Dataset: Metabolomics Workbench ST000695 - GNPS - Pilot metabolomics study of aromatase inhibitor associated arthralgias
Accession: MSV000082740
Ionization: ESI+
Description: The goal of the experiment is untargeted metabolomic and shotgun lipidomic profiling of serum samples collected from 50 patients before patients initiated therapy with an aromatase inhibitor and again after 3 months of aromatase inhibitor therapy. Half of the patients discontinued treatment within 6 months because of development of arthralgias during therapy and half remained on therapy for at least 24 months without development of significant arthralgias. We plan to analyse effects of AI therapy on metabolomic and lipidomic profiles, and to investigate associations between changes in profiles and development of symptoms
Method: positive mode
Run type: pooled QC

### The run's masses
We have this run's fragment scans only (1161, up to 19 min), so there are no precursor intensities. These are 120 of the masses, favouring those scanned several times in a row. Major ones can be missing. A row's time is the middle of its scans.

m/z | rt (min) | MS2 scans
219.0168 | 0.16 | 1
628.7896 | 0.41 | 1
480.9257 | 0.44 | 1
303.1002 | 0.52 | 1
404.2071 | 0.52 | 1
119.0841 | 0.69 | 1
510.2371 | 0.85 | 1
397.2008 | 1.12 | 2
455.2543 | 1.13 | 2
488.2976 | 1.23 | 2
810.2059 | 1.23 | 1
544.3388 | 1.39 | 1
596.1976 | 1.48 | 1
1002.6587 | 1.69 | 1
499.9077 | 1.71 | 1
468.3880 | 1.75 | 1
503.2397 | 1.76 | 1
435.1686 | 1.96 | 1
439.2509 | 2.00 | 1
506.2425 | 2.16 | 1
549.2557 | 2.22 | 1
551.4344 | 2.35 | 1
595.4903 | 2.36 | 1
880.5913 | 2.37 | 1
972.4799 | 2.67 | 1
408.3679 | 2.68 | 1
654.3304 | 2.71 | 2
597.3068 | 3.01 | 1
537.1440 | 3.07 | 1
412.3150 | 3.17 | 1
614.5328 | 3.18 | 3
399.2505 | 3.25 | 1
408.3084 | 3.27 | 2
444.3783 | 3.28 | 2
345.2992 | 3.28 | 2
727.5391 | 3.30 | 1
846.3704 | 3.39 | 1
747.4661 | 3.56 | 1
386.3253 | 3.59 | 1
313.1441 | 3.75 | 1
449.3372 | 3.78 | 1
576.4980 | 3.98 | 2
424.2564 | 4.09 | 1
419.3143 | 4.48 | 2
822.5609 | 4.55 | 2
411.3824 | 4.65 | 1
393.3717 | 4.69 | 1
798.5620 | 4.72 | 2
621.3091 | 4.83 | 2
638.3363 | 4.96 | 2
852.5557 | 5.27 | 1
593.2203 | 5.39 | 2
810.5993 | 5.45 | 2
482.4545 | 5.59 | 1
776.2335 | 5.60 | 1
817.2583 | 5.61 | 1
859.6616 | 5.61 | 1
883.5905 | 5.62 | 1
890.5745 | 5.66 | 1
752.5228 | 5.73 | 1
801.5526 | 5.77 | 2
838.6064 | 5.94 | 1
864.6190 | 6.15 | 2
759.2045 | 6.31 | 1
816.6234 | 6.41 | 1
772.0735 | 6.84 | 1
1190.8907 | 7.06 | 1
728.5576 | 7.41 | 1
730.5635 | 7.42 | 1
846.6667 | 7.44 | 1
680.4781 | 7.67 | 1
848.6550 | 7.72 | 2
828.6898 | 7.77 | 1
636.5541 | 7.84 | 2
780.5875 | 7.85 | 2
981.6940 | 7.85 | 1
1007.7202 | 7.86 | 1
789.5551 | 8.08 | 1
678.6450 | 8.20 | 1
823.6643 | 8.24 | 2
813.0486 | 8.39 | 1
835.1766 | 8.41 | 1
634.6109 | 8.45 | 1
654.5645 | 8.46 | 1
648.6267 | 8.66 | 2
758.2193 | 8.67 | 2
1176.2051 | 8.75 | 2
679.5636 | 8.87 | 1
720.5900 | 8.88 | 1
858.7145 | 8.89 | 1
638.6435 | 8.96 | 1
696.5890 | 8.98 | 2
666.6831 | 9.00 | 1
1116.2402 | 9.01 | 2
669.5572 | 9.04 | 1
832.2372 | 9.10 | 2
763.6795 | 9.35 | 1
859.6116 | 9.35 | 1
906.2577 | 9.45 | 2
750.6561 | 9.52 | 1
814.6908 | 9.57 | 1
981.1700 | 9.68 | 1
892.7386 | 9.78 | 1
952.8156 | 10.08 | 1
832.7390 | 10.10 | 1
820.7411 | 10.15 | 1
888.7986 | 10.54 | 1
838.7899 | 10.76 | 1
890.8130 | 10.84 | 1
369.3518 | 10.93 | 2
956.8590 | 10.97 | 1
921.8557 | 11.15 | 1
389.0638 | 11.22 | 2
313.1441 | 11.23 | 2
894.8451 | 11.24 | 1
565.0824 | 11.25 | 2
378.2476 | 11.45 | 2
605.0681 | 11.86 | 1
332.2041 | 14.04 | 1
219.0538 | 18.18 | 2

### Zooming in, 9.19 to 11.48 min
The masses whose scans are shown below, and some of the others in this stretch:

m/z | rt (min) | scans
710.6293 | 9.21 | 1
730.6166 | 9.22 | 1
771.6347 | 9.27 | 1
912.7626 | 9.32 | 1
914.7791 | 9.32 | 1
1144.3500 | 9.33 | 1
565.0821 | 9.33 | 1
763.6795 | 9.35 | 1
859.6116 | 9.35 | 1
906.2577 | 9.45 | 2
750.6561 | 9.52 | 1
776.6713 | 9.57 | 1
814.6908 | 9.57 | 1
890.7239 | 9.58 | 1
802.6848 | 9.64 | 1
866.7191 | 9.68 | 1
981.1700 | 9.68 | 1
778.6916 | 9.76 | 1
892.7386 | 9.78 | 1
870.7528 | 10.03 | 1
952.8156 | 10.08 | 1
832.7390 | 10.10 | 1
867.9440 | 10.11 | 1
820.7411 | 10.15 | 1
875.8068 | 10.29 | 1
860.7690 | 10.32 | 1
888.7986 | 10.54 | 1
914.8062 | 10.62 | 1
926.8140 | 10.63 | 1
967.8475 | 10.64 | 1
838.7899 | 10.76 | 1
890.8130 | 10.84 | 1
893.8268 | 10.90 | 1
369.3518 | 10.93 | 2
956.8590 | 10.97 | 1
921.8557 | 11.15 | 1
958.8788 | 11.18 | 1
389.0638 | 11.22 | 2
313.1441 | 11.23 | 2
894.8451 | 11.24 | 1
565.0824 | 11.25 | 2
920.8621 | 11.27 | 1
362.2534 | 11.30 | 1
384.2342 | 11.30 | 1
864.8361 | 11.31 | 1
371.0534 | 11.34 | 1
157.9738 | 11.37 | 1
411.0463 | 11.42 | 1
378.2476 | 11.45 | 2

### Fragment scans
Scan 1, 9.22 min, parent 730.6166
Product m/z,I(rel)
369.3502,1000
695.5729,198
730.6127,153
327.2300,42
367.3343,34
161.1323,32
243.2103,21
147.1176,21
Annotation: Likely the lipid CE 22:6;O (C49H76O3, [M+NH4]+). Estimated probability 0.85.
Assigned peaks: 730.6127 = precursor; 695.5729 = C49H75O2+ (loss of H2O + NH3); 369.3502 = C27H45+; 327.2300 = C22H31O2+

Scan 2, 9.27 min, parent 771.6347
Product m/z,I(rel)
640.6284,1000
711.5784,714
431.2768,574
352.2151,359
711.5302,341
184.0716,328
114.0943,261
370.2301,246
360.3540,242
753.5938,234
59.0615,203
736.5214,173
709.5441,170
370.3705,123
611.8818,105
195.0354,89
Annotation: Ion formula probably C44H88N2O6P+. This scan alone may not settle the call.

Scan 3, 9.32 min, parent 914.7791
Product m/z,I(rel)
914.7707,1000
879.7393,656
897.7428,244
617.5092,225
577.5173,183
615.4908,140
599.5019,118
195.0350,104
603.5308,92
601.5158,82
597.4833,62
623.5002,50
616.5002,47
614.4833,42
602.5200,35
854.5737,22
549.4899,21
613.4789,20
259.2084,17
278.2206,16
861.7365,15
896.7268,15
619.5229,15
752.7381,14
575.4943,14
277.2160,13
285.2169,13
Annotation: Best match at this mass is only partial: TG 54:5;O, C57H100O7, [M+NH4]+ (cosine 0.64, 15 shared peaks).

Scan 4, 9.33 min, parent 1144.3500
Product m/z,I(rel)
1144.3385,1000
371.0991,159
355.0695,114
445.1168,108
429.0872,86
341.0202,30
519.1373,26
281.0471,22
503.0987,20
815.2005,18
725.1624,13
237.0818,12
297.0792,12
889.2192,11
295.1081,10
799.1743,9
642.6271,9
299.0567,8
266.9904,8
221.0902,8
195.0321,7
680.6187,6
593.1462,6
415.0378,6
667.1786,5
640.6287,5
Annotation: Likely siloxane background ion. Estimated probability 0.95.

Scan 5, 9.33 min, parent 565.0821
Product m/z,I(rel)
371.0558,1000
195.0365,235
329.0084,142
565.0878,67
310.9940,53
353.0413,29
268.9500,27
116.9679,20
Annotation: Tentative formulas, best first: C27H22N2O8PS+ 0.13.

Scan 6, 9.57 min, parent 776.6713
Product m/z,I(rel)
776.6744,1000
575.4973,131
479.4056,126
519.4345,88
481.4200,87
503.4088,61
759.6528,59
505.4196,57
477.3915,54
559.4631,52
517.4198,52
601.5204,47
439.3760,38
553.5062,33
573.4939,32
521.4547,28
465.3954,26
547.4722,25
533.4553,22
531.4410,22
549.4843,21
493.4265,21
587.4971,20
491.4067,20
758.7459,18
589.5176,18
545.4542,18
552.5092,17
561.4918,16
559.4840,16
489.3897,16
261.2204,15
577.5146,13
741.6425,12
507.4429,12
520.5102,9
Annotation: Composition C48H90NO6+; not identified further. Estimated probability 0.92. Likely class: Glycerolipids.
Assigned peaks: 776.6744 = precursor; 759.6528 = C48H87O6+ (loss of NH3); 741.6425 = C48H85O5+ (loss of H2O + NH3); 601.5204 = C39H69O4+; 589.5176 = C38H69O4+; 561.4918 = C36H65O4+; 559.4631 = C35H61NO4+•; 547.4722 = C35H63O4+; 545.4542 = C35H61O4+; 533.4553 = C34H61O4+; 531.4410 = C34H59O4+; 521.4547 = C33H61O4+; 520.5102 = C34H66NO2+; 507.4429 = C32H59O4+; 503.4088 = C32H55O4+; 493.4265 = C31H57O4+; 491.4067 = C31H55O4+; 477.3915 = C30H53O4+; 465.3954 = C29H53O4+; 439.3760 = C27H51O4+; 261.2204 = C18H29O+

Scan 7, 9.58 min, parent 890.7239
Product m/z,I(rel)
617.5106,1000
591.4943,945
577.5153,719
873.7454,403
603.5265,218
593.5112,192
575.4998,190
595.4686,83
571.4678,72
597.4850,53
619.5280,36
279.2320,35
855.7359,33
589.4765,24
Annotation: Ion formula probably C57H96NO6+. This scan alone may not settle the call.

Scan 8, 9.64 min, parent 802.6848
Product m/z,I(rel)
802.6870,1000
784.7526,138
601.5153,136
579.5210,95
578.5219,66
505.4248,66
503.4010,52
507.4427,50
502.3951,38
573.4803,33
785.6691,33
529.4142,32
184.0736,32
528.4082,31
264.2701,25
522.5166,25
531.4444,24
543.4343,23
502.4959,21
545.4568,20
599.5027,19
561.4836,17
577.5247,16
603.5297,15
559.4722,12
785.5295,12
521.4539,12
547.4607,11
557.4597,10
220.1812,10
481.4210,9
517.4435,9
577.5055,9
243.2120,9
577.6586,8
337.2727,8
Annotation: Ion formula probably C50H92NO6+. This scan alone may not settle the call.

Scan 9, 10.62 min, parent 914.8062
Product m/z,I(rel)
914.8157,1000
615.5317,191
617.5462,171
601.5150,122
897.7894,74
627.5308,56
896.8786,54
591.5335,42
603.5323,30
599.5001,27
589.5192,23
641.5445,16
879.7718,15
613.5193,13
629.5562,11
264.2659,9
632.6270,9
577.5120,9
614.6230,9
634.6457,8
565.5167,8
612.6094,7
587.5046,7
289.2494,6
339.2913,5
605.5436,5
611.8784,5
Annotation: Ion formula probably C58H106NO6+. The selected precursor is its M+2 isotope peak.

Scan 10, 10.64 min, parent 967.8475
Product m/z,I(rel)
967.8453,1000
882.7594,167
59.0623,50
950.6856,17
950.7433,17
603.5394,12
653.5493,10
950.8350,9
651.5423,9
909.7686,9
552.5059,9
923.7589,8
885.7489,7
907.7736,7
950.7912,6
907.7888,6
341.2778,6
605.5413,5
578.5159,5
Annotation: Ion formula probably C61H111N2O6+. Another ion of the same compound would help confirm this. Estimated probability 0.81.
Assigned peaks: 967.8453 = precursor; 909.7686 = C57H101N2O6+ (loss of C4H10); 907.7736 = C59H103O6+ (loss of C2H8N2); 882.7594 = C56H100NO6+ (loss of C5H11N)

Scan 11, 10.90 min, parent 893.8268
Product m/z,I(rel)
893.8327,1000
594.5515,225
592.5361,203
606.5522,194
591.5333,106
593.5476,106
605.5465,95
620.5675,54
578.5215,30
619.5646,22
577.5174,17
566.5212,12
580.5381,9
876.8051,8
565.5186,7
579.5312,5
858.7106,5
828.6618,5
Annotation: Ion formula probably C55H109N2O6+. Another ion of the same compound would help confirm this.

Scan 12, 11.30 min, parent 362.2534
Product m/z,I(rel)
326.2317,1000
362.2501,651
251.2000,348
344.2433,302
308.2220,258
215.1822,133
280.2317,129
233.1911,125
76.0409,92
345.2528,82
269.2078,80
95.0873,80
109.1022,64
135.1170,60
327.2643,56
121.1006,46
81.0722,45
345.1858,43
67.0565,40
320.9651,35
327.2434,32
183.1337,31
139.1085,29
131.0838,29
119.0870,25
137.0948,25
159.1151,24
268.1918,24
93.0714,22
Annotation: Precursor loses H2O to 344.2433, 2 H2O to 326.2317, 3 H2O to 308.2220. Tentative formulas, best first: C18H36NO6+ 0.91. The first would be C18H35NO6 as [M+H]+. Assuming C18H36NO6+: peaks explained: 344.2433 C18H34NO5+, 326.2317 C18H32NO4+, 308.2220 C18H30NO3+, 251.2000 C16H27O2+, 233.1911 C16H25O+, 135.1170 C10H15+, 121.1006 C9H13+, 109.1022 C8H13+.

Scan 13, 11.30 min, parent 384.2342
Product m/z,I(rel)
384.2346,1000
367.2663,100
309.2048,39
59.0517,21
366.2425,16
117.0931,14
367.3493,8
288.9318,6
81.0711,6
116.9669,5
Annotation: Composition C18H35NNaO6+; not identified further. Another ion of the same compound would help confirm this.

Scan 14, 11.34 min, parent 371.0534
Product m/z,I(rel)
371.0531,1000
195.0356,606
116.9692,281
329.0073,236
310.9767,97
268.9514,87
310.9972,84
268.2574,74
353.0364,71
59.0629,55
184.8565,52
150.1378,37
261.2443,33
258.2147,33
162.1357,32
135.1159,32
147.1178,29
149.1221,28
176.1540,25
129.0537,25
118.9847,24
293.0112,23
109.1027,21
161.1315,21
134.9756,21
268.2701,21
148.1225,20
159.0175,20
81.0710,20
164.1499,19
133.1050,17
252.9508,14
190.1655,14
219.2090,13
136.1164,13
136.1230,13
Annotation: Likely metal adduct ion. Estimated probability 0.78.

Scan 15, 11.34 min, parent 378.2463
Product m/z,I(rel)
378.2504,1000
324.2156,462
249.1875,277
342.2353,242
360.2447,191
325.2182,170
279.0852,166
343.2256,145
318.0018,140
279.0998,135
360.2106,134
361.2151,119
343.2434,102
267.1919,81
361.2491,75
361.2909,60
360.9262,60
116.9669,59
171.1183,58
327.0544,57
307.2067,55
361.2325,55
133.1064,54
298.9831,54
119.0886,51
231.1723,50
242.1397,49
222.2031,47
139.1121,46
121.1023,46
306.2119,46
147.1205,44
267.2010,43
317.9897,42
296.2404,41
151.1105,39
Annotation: Precursor loses 3 H2O to 324.2156. Fragments with one fitting formula: 121.1023 C9H13+.

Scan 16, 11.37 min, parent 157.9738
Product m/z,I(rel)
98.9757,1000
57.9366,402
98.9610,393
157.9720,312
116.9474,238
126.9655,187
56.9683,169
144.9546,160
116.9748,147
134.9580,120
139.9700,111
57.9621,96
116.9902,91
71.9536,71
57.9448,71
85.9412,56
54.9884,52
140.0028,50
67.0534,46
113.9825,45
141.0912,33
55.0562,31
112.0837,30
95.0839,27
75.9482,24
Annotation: Likely inorganic or metal-containing ion. Estimated probability 0.80.

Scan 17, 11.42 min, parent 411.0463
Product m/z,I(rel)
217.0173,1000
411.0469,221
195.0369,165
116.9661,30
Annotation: Tentative formulas, best first: C11H17N4O9P2+ 0.28.

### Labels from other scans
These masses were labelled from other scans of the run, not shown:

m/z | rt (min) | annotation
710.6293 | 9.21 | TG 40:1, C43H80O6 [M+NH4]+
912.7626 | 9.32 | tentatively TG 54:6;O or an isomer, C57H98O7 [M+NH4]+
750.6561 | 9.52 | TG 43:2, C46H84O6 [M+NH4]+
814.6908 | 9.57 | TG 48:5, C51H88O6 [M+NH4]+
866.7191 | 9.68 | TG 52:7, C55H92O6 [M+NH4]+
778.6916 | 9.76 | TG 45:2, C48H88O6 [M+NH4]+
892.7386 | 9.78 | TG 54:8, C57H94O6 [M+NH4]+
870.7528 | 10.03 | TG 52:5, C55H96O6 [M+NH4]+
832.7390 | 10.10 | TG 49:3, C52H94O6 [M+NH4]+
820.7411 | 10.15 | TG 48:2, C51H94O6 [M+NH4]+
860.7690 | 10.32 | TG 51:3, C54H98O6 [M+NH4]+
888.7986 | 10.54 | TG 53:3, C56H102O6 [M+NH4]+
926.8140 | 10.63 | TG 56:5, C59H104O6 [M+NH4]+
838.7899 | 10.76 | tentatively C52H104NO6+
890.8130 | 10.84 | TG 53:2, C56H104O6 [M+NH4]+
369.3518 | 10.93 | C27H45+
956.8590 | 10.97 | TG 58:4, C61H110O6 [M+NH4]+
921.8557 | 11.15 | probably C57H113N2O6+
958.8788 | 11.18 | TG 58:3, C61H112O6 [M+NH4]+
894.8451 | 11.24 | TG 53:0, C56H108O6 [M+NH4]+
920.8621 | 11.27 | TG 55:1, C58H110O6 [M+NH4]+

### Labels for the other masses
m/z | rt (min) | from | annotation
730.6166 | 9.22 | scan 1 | likely CE 22:6;O, C49H76O3 [M+NH4]+
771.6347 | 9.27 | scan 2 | tentatively C44H88N2O6P+
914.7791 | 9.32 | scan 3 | unknown
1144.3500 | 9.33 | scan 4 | probably a siloxane background ion
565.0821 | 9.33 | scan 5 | unknown
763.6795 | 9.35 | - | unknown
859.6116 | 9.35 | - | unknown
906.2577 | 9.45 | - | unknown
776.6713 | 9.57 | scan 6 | C48H90NO6+
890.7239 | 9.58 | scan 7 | tentatively C57H96NO6+
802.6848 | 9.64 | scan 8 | tentatively C50H92NO6+
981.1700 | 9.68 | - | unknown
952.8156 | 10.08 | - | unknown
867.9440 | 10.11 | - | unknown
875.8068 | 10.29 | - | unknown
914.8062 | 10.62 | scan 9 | perhaps an isotope peak of C58H106NO6+
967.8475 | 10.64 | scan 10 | tentatively C61H111N2O6+
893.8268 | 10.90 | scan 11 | tentatively C55H109N2O6+
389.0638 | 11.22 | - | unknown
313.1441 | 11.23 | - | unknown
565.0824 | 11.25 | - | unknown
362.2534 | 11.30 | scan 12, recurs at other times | unknown (perhaps background, or a peak's tail)
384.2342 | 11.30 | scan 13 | probably C18H35NNaO6+
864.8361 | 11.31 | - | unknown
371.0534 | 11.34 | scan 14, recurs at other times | probably a metal adduct ion (perhaps background, or a peak's tail)
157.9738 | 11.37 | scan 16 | probably an inorganic or metal-containing ion
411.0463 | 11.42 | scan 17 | unknown
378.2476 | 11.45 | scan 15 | unknown